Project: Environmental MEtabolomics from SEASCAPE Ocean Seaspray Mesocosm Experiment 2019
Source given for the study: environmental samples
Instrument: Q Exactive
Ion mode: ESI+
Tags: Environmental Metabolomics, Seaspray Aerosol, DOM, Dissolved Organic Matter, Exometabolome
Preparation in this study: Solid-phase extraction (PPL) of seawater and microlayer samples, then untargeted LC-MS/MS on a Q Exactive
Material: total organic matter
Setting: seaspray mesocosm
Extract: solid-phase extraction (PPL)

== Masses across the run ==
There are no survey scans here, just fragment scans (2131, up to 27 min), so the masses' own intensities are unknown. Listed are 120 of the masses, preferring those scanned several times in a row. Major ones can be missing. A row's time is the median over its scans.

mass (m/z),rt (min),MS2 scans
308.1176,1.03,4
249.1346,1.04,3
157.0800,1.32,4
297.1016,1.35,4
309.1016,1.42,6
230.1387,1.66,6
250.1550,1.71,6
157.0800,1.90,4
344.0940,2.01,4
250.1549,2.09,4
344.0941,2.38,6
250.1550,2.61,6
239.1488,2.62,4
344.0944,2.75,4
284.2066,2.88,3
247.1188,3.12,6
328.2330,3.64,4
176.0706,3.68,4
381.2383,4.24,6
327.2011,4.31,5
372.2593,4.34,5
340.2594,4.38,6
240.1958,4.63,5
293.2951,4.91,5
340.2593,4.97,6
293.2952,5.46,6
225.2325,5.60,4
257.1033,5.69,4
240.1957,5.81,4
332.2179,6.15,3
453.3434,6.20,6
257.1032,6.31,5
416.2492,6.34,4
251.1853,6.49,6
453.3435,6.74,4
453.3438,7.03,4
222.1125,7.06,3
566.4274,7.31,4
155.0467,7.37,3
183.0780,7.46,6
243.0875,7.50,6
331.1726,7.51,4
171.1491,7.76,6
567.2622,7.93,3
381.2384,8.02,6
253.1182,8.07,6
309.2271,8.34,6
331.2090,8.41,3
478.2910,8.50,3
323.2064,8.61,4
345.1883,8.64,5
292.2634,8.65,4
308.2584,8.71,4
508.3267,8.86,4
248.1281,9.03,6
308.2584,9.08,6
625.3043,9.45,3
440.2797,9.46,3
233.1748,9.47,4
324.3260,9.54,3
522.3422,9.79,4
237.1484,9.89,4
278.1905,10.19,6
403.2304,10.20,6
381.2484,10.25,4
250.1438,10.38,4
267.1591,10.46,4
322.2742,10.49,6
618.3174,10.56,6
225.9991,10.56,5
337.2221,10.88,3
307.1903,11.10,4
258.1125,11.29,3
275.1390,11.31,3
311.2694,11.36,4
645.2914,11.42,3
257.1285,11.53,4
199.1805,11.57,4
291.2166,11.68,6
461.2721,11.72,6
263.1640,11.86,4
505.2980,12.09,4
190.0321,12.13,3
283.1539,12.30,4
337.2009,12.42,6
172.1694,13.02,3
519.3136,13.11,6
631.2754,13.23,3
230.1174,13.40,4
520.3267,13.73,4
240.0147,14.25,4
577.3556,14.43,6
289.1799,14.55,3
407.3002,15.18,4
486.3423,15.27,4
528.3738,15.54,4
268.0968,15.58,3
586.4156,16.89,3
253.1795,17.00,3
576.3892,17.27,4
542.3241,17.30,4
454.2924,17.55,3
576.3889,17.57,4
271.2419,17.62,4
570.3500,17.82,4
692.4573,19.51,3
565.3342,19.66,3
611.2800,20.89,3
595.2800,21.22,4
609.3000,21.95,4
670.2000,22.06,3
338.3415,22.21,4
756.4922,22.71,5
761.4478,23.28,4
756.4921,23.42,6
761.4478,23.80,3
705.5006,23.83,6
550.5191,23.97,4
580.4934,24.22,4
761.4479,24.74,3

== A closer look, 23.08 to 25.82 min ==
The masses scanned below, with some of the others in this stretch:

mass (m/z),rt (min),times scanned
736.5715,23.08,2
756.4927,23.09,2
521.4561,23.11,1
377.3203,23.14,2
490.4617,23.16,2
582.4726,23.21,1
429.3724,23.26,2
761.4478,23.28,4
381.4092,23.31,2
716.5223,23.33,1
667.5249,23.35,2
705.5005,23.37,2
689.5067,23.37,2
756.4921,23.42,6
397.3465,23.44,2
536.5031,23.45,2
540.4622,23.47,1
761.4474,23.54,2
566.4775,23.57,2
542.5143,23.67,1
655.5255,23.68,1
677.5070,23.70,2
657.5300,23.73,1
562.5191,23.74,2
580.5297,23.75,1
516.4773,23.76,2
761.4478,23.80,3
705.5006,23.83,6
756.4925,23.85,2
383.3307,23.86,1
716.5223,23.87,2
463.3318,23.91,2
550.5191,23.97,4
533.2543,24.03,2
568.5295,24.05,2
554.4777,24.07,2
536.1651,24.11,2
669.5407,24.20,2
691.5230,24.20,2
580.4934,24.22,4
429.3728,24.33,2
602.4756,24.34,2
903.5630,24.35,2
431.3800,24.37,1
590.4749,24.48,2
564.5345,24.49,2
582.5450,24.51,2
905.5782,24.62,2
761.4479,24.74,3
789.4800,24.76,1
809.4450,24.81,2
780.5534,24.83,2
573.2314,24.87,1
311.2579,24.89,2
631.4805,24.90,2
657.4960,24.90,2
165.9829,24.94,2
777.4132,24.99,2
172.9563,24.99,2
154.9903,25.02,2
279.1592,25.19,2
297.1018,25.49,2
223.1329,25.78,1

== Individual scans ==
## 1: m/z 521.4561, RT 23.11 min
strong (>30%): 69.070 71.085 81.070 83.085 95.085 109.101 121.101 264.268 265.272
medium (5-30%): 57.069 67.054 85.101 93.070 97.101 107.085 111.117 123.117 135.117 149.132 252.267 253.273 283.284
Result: Composition C33H61O4+; not identified further. (p = 0.95). Class: Glycerolipids. A better scan would help confirm this.
Annotated peaks: 57.069 C4H9+; 67.054 C5H7+; 69.070 C5H9+; 71.085 C5H11+; 81.070 C6H9+; 83.085 C6H11+; 85.101 C6H13+; 93.070 C7H9+; 95.085 C7H11+; 97.101 C7H13+; 107.085 C8H11+; 109.101 C8H13+; 111.117 C8H15+; 121.101 C9H13+; 123.117 C9H15+; 135.117 C10H15+; 149.132 C11H17+

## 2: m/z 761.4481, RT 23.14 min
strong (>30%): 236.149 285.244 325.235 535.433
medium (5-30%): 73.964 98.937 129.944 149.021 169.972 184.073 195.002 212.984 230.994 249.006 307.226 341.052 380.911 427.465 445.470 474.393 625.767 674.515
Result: A weak lead: SQDG 28:0, C37H70O12S, [M+Na]+. (p = 0.50).
Annotated peaks: 149.021 C6H6NaO3+; 212.984 C6H6NaO5S+; 230.994 C6H8NaO6S+; 249.006 C8H9O7S+; 307.226 C19H31O3+; 325.235 C17H34NaO4+; 341.052 C9H18NaO10S+; 535.433 C31H60NaO5+

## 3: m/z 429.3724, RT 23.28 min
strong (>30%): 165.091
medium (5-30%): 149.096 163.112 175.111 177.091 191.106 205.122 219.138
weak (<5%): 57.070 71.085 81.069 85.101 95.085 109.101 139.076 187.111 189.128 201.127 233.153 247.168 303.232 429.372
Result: Composition C29H49O2+; not identified further. (p = 0.99). Class: Prenol lipids.
Annotated peaks: 71.085 C5H11+; 85.101 C6H13+; 149.096 C10H13O+; 163.112 C11H15O+; 165.091 C10H13O2+; 175.111 C12H15O+; 177.091 C11H13O2+; 191.106 C12H15O2+; 205.122 C13H17O2+; 219.138 C14H19O2+; 233.153 C15H21O2+; 429.372 C29H49O2+ (precursor)

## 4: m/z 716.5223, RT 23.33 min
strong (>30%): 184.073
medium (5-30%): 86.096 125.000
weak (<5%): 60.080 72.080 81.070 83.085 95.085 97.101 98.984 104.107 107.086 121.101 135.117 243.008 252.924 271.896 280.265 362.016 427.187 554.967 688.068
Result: Composition C39H75NO8P+; not identified further. (p = 0.99). Class: Glycerophospholipids.
Annotated peaks: 86.096 C5H12N+; 125.000 C2H6O4P+; 184.073 C5H15NO4P+

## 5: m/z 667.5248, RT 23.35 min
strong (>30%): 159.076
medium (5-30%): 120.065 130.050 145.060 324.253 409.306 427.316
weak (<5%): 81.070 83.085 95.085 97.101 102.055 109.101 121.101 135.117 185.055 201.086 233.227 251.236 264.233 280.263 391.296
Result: Likely formula C38H70N2O7 ([M+H]+, ion C38H71N2O7+). (p = 0.99). Class: Carboxylic acids and derivatives.
Candidates for C38H70N2O7 [M+H]+, with the chance of each: COC(=O)C(CO)NC(=O)CNC(=O)CC(CCCCCCCCCCCC(C)C)OC(=O)CCC=CCCCCCCCC(C)C 0.30; CC(C)CCCCCCCC=CCCC(=O)OC(CCCCCCCCCCCC(C)C)CC(=O)NCC(=O)NC(C(=O)O)C(C)O (in silico) 0.04; other 0.66
Annotated peaks: 120.065 C4H10NO3+; 130.050 C5H8NO3+; 145.060 C5H9N2O3+; 159.076 C6H11N2O3+; 324.253 C19H34NO3+; 391.296 C23H39N2O3+; 409.306 C23H41N2O4+; 427.316 C23H43N2O5+

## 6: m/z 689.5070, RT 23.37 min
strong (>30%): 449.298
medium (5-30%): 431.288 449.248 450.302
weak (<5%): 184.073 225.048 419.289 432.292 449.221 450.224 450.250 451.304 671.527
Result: Elutes with scan 5, and the two masses fit one molecule, C38H70N2O7, as [M+H]+ there and [M+Na]+ here. That would make the ion C38H70N2NaO7+.
Annotated peaks: 431.288 C23H40N2NaO4+; 449.298 C23H42N2NaO5+

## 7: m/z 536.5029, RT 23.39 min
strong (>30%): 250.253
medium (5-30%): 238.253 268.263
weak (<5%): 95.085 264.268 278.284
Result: Likely formula C34H67NO4 ([M+H-H2O]+, ion C34H66NO3+). (p = 0.96). Class: Sphingolipids.
Annotated peaks: 238.253 C16H32N+; 250.253 C17H32N+; 268.263 C17H34NO+

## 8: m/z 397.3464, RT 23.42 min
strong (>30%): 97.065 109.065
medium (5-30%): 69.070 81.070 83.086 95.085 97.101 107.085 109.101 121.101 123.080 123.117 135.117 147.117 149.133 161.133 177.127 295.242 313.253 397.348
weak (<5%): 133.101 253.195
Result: Likely formula C28H44O ([M+H]+, ion C28H45O+). (p = 0.95). Class: Steroids and steroid derivatives.
Annotated peaks: 69.070 C5H9+; 81.070 C6H9+; 83.086 C6H11+; 95.085 C7H11+; 97.065 C6H9O+; 97.101 C7H13+; 107.085 C8H11+; 109.065 C7H9O+; 109.101 C8H13+; 121.101 C9H13+; 123.080 C8H11O+; 123.117 C9H15+; 133.101 C10H13+; 135.117 C10H15+; 147.117 C11H15+; 149.133 C11H17+; 161.133 C12H17+; 177.127 C12H17O+; 253.195 C19H25+; 295.242 C22H31+; 313.253 C22H33O+ (loss of C6H12); 397.348 C28H45O+ (precursor)

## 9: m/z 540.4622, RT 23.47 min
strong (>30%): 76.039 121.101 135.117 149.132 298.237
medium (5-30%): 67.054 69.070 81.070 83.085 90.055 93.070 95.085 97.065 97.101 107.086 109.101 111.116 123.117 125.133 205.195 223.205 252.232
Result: Composition C32H62NO5+; not identified further. (p = 1.00). Class: Carboxylic acids and derivatives.
Annotated peaks: 67.054 C5H7+; 69.070 C5H9+; 76.039 C2H6NO2+; 81.070 C6H9+; 83.085 C6H11+; 90.055 C3H8NO2+; 93.070 C7H9+; 95.085 C7H11+; 97.065 C6H9O+; 97.101 C7H13+; 107.086 C8H11+; 109.101 C8H13+; 111.116 C8H15+; 121.101 C9H13+; 123.117 C9H15+; 125.133 C9H17+; 135.117 C10H15+; 149.132 C11H17+; 205.195 C15H25+; 223.205 C15H27O+; 252.232 C16H30NO+; 298.237 C17H32NO3+

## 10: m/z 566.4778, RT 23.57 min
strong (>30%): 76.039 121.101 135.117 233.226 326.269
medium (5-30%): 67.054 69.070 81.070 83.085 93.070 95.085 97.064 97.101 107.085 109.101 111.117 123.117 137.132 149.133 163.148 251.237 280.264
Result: Composition C34H64NO5+; not identified further. (p = 1.00). Class: Carboxylic acids and derivatives.
Annotated peaks: 67.054 C5H7+; 69.070 C5H9+; 76.039 C2H6NO2+; 81.070 C6H9+; 83.085 C6H11+; 93.070 C7H9+; 95.085 C7H11+; 97.064 C6H9O+; 97.101 C7H13+; 107.085 C8H11+; 109.101 C8H13+; 111.117 C8H15+; 121.101 C9H13+; 123.117 C9H15+; 135.117 C10H15+; 137.132 C10H17+; 149.133 C11H17+; 163.148 C12H19+; 233.226 C17H29+; 251.237 C17H31O+; 280.264 C18H34NO+; 326.269 C19H36NO3+

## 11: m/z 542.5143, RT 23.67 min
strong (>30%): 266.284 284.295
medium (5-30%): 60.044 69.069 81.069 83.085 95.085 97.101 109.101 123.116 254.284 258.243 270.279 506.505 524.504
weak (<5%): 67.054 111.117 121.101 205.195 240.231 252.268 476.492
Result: Likely formula C33H67NO4 ([M+H]+, ion C33H68NO4+). (p = 0.95). Class: Sphingolipids.
Annotated peaks: 60.044 C2H6NO+; 67.054 C5H7+; 69.069 C5H9+; 81.069 C6H9+; 83.085 C6H11+; 95.085 C7H11+; 97.101 C7H13+; 109.101 C8H13+; 123.116 C9H15+; 252.268 C17H34N+; 254.284 C17H36N+; 258.243 C15H32NO2+; 266.284 C18H36N+; 270.279 C17H36NO+; 284.295 C18H38NO+; 524.504 C33H66NO3+ (loss of H2O)

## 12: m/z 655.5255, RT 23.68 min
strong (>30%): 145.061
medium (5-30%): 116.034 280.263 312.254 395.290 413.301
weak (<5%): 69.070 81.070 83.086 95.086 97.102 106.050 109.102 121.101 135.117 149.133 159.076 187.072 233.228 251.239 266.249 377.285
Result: Likely formula C37H70N2O7 ([M+H]+, ion C37H71N2O7+). (p = 1.00). Class: Carboxylic acids and derivatives.
Candidates for C37H70N2O7 [M+H]+, with the chance of each: CC(C)CCCCCCCCCCCC(=O)OC(CCCCCCCCCCCC(C)C)CC(=O)NCC(=O)NC(CO)C(=O)O 0.49; NAGlySer 15:0/17:0, CCCCCCCCCCCCCCC(=O)OC(CCCCCCCC)CCCCCCCC(=O)NCC(=O)NC(CO)C(=O)O 0.08; other 0.43
Annotated peaks: 116.034 C4H6NO3+; 145.061 C5H9N2O3+; 280.263 C18H34NO+; 312.254 C18H34NO3+; 395.290 C22H39N2O4+; 413.301 C22H41N2O5+

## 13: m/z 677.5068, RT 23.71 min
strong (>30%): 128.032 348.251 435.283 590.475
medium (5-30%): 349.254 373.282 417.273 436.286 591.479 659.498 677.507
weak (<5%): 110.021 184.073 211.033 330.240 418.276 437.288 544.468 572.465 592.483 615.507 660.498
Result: Appears at about the same time as scan 12, and the two masses fit one molecule, C37H70N2O7, as [M+H]+ there and [M+Na]+ here. So this ion is probably C37H70N2NaO7+.
Candidates for C37H70N2O7 [M+Na]+, with the chance of each: CC(C)CCCCCCCCCCCC(=O)OC(CCCCCCCCCCCC(C)C)CC(=O)NCC(=O)NC(CO)C(=O)O 0.48; NAGlySer 15:0/17:0, CCCCCCCCCCCCCCC(=O)OC(CCCCCCCC)CCCCCCCC(=O)NCC(=O)NC(CO)C(=O)O 0.07; CCCC(C)CCCCCCCCCC(CC(=O)NCC(=O)NC(CO)C(=O)O)OC(=O)CCCCCCCCCCCC(C)C 0.05; other 0.40
Annotated peaks: 110.021 C3H5NNaO2+; 128.032 C3H7NNaO3+; 348.251 C19H35NNaO3+; 373.282 C21H38N2NaO2+; 417.273 C22H38N2NaO4+; 435.283 C22H40N2NaO5+; 590.475 C34H65NNaO5+ (loss of C3H5NO2); 615.507 C36H68N2NaO4+ (loss of CH2O3); 659.498 C37H68N2NaO6+ (loss of H2O); 677.507 C37H70N2NaO7+ (precursor)

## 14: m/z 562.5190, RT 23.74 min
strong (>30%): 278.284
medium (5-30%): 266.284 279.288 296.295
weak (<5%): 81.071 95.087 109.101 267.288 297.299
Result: Likely formula C36H67NO3 ([M+H]+, ion C36H68NO3+). (p = 0.96). Class: Fatty Acyls.
Annotated peaks: 266.284 C18H36N+; 278.284 C19H36N+; 296.295 C19H38NO+

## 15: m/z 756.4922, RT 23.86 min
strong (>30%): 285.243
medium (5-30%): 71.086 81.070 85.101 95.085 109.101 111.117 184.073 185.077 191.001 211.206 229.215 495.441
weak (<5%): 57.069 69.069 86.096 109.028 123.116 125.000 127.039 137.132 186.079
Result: Fragments are those of a sulfoquinovosyldiacylglycerol. Mass fits SQDG 14:0_14:0, C37H70O12S, as [M+NH4]+.
Annotated peaks: 71.086 C5H11+; 81.070 C6H9+; 85.101 C6H13+; 95.085 C7H11+; 109.101 C8H13+; 111.117 C8H15+; 191.001 C6H7O5S+; 211.206 C14H27O+; 229.215 C14H29O2+; 285.243 C17H33O3+; 495.441 C31H59O4+

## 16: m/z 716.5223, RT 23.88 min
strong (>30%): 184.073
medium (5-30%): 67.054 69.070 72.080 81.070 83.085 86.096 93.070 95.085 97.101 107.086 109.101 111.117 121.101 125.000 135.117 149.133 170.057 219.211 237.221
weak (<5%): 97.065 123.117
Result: Composition C39H75NO8P+; not identified further. (p = 0.99). Class: Glycerophospholipids.
Annotated peaks: 67.054 C5H7+; 69.070 C5H9+; 72.080 C4H10N+; 81.070 C6H9+; 83.085 C6H11+; 86.096 C5H12N+; 93.070 C7H9+; 95.085 C7H11+; 97.065 C6H9O+; 97.101 C7H13+; 107.086 C8H11+; 109.101 C8H13+; 111.117 C8H15+; 121.101 C9H13+; 123.117 C9H15+; 125.000 C2H6O4P+; 135.117 C10H15+; 149.133 C11H17+; 170.057 C4H13NO4P+; 184.073 C5H15NO4P+; 219.211 C16H27+; 237.221 C16H29O+

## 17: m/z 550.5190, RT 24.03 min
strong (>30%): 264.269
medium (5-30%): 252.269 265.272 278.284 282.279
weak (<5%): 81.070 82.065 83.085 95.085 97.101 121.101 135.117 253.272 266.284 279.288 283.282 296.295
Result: The fragments point to ceramide: Cer 18:1;O2/17:1, C35H67NO3, [M+H]+.
Annotated peaks: 252.269 C17H34N+; 264.269 C18H34N+; 278.284 C19H36N+; 282.279 C18H36NO+

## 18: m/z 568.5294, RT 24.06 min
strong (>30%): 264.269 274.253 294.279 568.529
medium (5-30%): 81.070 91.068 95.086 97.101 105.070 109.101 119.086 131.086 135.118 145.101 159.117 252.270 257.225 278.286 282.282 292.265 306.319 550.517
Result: Likely formula C35H69NO4 ([M+H]+, ion C35H70NO4+). (p = 0.86).
Annotated peaks: 81.070 C6H9+; 95.086 C7H11+; 97.101 C7H13+; 105.070 C8H9+; 109.101 C8H13+; 119.086 C9H11+; 131.086 C10H11+; 135.118 C10H15+; 145.101 C11H13+; 159.117 C12H15+; 264.269 C18H34N+; 274.253 C19H32N+; 294.279 C19H36NO+; 568.529 C35H70NO4+ (precursor)

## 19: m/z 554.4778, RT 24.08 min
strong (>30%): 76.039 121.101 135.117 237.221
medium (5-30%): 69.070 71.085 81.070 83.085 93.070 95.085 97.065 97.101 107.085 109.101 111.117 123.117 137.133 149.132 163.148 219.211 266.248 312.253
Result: Composition C33H64NO5+; not identified further. (p = 1.00). Class: Carboxylic acids and derivatives.
Annotated peaks: 69.070 C5H9+; 71.085 C5H11+; 76.039 C2H6NO2+; 81.070 C6H9+; 83.085 C6H11+; 93.070 C7H9+; 95.085 C7H11+; 97.065 C6H9O+; 97.101 C7H13+; 107.085 C8H11+; 109.101 C8H13+; 111.117 C8H15+; 121.101 C9H13+; 123.117 C9H15+; 135.117 C10H15+; 137.133 C10H17+; 149.132 C11H17+; 163.148 C12H19+; 219.211 C16H27+; 237.221 C16H29O+; 266.248 C17H32NO+; 312.253 C18H34NO3+

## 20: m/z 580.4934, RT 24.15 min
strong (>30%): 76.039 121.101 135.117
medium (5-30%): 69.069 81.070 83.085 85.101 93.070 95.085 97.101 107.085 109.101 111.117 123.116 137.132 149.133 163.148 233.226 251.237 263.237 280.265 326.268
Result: Composition C35H66NO5+; not identified further. (p = 1.00).
Annotated peaks: 69.069 C5H9+; 76.039 C2H6NO2+; 81.070 C6H9+; 83.085 C6H11+; 85.101 C6H13+; 93.070 C7H9+; 95.085 C7H11+; 97.101 C7H13+; 107.085 C8H11+; 109.101 C8H13+; 111.117 C8H15+; 121.101 C9H13+; 123.116 C9H15+; 135.117 C10H15+; 137.132 C10H17+; 149.133 C11H17+; 163.148 C12H19+; 233.226 C17H29+; 251.237 C17H31O+; 263.237 C18H31O+; 326.268 C19H36NO3+

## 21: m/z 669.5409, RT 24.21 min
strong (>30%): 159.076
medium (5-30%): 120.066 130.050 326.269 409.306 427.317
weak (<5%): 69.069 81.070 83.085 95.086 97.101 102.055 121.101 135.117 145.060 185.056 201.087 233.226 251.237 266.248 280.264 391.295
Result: Likely formula C38H72N2O7 ([M+H]+, ion C38H73N2O7+). (p = 0.99).
Annotated peaks: 120.066 C4H10NO3+; 130.050 C5H8NO3+; 159.076 C6H11N2O3+; 326.269 C19H36NO3+; 409.306 C23H41N2O4+; 427.317 C23H43N2O5+

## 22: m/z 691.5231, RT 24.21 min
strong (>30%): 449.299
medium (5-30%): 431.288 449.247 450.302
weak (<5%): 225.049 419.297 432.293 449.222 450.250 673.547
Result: Appears at about the same time as scan 21, and the two masses fit one molecule, C38H72N2O7, as [M+H]+ there and [M+Na]+ here. So this ion is probably C38H72N2NaO7+.
Candidates for C38H72N2O7 [M+Na]+, with the chance of each: CC(C)CCCCCCCCCCCC(=O)OC(CCCCCCCCCCCC(C)C)CC(=O)NCCC(=O)NC(CO)C(=O)O 0.10; COC(=O)C(CO)NC(=O)CNC(=O)CC(CCCCCCCCCCCC(C)C)OC(=O)CCCCCCCCCCCC(C)C (in silico) 0.10; CC(C)CCCCCCCCCCCC(=O)OC(CCCCCCCCCCCC(C)C)CC(=O)NCC(=O)NC(C(=O)O)C(C)O 0.04; CC(C)CCCCCCCCCCCCC(CC(=O)NCC(=O)NC(CO)C(=O)O)OC(=O)CCCCCCCCCCCC(C)C (in silico) 0.03; other 0.73
Annotated peaks: 431.288 C23H40N2NaO4+; 449.299 C23H42N2NaO5+

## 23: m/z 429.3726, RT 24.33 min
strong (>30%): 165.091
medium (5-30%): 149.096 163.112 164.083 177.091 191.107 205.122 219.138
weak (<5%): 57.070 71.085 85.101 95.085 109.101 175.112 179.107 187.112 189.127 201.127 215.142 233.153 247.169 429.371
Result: Composition C29H49O2+; not identified further. (p = 0.99). Class: Prenol lipids.
Candidates, with the chance of each: Cc1c(C)c2c(c(C)c1O)C=CC(C)(CCCC(C)CCCC(C)CCCC(C)C)O2 as [M+H]+ 0.12; Tocopherylquinone, CC1=C(C)C(=O)C(CCC(C)(O)CCCC(C)CCCC(C)CCCC(C)C)=C(C)C1=O as [M+H-H2O]+ 0.09; Cc1c(C)c2c(c(C)c1O)CCC(C)(CCCC(C)CCCC(C)CCCC(C)(C)O)O2 as [M+H-H2O]+ 0.04; 13-hydroxy-alpha-tocopherol, Cc1c(C)c2c(c(C)c1O)CCC(C)(CCCC(C)CCCC(C)CCCC(C)CO)O2 as [M+H-H2O]+ 0.03; other 0.72
Annotated peaks: 71.085 C5H11+; 149.096 C10H13O+; 163.112 C11H15O+; 165.091 C10H13O2+; 175.112 C12H15O+; 177.091 C11H13O2+; 191.107 C12H15O2+; 205.122 C13H17O2+; 219.138 C14H19O2+; 233.153 C15H21O2+; 429.371 C29H49O2+ (precursor)

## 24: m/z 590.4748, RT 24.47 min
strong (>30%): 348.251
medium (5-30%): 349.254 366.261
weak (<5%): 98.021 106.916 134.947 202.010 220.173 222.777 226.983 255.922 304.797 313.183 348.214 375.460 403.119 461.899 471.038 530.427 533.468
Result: Likely formula C34H65NO5 ([M+Na]+, ion C34H65NNaO5+). (p = 0.97). Class: Carboxylic acids and derivatives.
Candidates for C34H65NO5 [M+Na]+, with the chance of each: CC(C)CCCCCCCCCCCC(=O)OC(CCCCCCCCCCCC(C)C)CC(=O)NCC(=O)O 0.49; NAGly 15:0/17:0, CCCCCCCCCCCCCCC(=O)OC(CCCCCCCC)CCCCCCCC(=O)NCC(=O)O 0.16; CCCCCCCCCCCCCCC(CC(=O)NCC(=O)O)OC(=O)CCCCCCCCCCCC(C)C 0.05; other 0.30
Annotated peaks: 348.251 C19H35NNaO3+; 366.261 C19H37NNaO4+

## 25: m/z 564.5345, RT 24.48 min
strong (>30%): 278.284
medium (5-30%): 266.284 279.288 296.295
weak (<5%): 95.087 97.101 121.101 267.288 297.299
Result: Likely formula C36H69NO3 ([M+H]+, ion C36H70NO3+). (p = 0.96). Class: Sphingolipids.
Annotated peaks: 266.284 C18H36N+; 278.284 C19H36N+; 296.295 C19H38NO+

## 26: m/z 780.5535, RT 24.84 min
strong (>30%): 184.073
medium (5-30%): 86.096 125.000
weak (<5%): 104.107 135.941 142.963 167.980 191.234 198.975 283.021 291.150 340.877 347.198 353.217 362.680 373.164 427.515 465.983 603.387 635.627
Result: Lipid: PC 36:5 (C44H78NO8P, [M+H]+).
Annotated peaks: 86.096 C5H12N+; 125.000 C2H6O4P+; 184.073 C5H15NO4P+

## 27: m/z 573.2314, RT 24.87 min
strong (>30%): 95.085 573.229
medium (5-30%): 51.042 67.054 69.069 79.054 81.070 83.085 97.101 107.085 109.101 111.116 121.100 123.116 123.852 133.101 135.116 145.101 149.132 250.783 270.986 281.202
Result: By mass alone: 145.101 C11H13+, 133.101 C10H13+, 109.101 C8H13+, 107.085 C8H11+, 97.101 C7H13+, 95.085 C7H11+, 83.085 C6H11+, 81.070 C6H9+, 79.054 C6H7+, 69.069 C5H9+, 67.054 C5H7+. Candidate ion formulas, none certain: C23H42O14P+, score 0.15.

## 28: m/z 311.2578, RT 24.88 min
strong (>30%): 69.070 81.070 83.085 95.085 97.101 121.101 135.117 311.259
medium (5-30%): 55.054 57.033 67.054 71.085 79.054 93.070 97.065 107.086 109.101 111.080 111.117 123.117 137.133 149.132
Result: Composition C19H35O3+; not identified further. (p = 1.00). Class: Glycerolipids.
Annotated peaks: 55.054 C4H7+; 57.033 C3H5O+; 67.054 C5H7+; 69.070 C5H9+; 71.085 C5H11+; 79.054 C6H7+; 81.070 C6H9+; 83.085 C6H11+; 93.070 C7H9+; 95.085 C7H11+; 97.065 C6H9O+; 97.101 C7H13+; 107.086 C8H11+; 109.101 C8H13+; 111.080 C7H11O+; 111.117 C8H15+; 121.101 C9H13+; 123.117 C9H15+; 135.117 C10H15+; 137.133 C10H17+; 149.132 C11H17+; 311.259 C19H35O3+ (precursor)

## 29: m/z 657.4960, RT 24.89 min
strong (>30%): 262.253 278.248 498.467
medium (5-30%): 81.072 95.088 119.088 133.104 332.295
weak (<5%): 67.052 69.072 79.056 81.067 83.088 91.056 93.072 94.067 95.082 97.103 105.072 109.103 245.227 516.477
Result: A weak lead: PE-Cer 34:3;O2, C36H69N2O6P, [M+H]+. (p = 0.67).
Annotated peaks: 245.227 C18H29+; 262.253 C18H32N+; 278.248 C18H32NO+; 332.295 C22H38NO+; 498.467 C34H60NO+

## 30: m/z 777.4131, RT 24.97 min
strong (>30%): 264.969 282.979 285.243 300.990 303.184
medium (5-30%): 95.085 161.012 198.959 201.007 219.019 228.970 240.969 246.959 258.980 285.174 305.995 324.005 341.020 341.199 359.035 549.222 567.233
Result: By mass alone: 95.085 C7H11+.

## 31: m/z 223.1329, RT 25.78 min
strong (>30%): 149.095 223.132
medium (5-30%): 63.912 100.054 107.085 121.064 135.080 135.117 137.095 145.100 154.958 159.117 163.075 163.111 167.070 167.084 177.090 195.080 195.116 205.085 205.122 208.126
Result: Composition C13H19O3+; not identified further. (p = 1.00).
Candidates for C13H18O3 [M+H]+, with the chance of each: C=C1CC2C(=O)C(C(=O)OC)(CCC2C)C1 0.12; CC1=CC(=O)CC(C)(C)C12CC=C(CO)O2 (in silico) 0.03; other 0.85
Annotated peaks: 107.085 C8H11+; 121.064 C8H9O+; 135.080 C9H11O+ (loss of C4H8O2); 135.117 C10H15+ (loss of C3H4O3); 145.100 C11H13+ (loss of C2H6O3); 149.095 C10H13O+ (loss of C3H6O2); 159.117 C12H15+ (loss of CH2O2 + H2O); 163.075 C10H11O2+ (loss of C3H8O); 163.111 C11H15O+ (loss of C2H4O2); 167.070 C9H11O3+ (loss of C4H8); 177.090 C11H13O2+ (loss of C2H6O); 205.122 C13H17O2+ (loss of H2O); 223.132 C13H19O3+ (precursor)

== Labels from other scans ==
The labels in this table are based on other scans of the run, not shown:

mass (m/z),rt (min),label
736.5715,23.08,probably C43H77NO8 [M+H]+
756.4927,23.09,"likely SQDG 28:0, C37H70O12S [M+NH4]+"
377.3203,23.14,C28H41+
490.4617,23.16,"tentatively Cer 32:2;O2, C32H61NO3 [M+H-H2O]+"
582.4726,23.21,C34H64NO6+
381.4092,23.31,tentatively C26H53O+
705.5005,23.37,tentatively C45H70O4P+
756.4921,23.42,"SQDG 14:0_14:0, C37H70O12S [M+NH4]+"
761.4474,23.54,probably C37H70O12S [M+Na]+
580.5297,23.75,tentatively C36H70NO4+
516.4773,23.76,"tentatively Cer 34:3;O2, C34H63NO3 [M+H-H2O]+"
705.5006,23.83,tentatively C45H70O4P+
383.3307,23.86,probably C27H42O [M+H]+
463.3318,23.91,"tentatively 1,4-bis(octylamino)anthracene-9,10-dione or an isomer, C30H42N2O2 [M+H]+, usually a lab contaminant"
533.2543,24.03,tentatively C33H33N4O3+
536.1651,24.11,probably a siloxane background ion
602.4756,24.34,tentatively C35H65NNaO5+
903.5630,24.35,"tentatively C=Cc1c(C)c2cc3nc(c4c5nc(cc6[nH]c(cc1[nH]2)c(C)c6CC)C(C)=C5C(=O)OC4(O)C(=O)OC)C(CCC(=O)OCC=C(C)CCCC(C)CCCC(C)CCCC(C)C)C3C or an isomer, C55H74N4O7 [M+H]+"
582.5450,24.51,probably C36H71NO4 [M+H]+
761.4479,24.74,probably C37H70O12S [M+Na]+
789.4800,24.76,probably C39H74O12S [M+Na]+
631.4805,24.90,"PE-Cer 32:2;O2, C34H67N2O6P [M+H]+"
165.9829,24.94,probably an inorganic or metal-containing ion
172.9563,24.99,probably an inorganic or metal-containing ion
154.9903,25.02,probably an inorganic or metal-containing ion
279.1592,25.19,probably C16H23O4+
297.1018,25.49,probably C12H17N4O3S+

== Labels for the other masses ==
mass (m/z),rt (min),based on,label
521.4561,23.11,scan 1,probably C33H61O4+
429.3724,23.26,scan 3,C29H49O2+
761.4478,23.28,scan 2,"tentatively SQDG 28:0, C37H70O12S [M+Na]+"
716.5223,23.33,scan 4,C39H75NO8P+
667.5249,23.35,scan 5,probably C38H70N2O7 [M+H]+
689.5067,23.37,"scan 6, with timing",probably [M+Na]+ of the molecule that gives 667.5249 (C38H70N2O7)
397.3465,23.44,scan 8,probably C28H44O [M+H]+
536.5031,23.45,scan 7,probably C34H67NO4 [M+H-H2O]+
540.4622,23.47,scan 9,C32H62NO5+
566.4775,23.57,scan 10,C34H64NO5+
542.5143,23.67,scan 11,probably C33H67NO4 [M+H]+
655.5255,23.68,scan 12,probably C37H70N2O7 [M+H]+
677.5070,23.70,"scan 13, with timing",probably [M+Na]+ of the molecule that gives 655.5255 (C37H70N2O7)
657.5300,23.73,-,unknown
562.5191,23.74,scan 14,probably C36H67NO3 [M+H]+
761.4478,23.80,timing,probably [M+Na]+ of the molecule that gives 756.4925 (SQDG 14:0_14:0)
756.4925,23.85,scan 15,"SQDG 14:0_14:0, C37H70O12S [M+NH4]+"
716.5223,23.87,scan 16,C39H75NO8P+
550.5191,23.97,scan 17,"Cer 18:1;O2/17:1, C35H67NO3 [M+H]+"
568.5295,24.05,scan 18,probably C35H69NO4 [M+H]+
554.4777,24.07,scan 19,C33H64NO5+
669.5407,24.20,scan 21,probably C38H72N2O7 [M+H]+
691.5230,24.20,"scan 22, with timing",probably [M+Na]+ of the molecule that gives 669.5407 (C38H72N2O7)
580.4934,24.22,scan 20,C35H66NO5+
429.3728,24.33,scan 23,C29H49O2+
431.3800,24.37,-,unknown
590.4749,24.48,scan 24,probably C34H65NO5 [M+Na]+
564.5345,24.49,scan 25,probably C36H69NO3 [M+H]+
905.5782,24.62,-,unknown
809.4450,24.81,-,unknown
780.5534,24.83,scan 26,"PC 36:5, C44H78NO8P [M+H]+"
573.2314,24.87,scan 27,unknown
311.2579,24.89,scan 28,C19H35O3+
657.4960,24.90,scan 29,"tentatively PE-Cer 34:3;O2, C36H69N2O6P [M+H]+"
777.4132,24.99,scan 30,unknown
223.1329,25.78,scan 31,C13H19O3+

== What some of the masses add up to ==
- At 23.35 min, 2 masses probably come from one molecule, C38H70N2O7: 667.5249 [M+H]+ and 689.5067 [M+Na]+.
- At 23.68 min, 2 masses probably come from one molecule, C37H70N2O7: 655.5255 [M+H]+ and 677.5070 [M+Na]+.
- At 23.85 min, 2 masses probably come from one molecule, SQDG 14:0_14:0 (C37H70O12S): 756.4925 [M+NH4]+ and 761.4478 [M+Na]+.
- At 24.20 min, 2 masses probably come from one molecule, C38H72N2O7: 669.5407 [M+H]+ and 691.5230 [M+Na]+.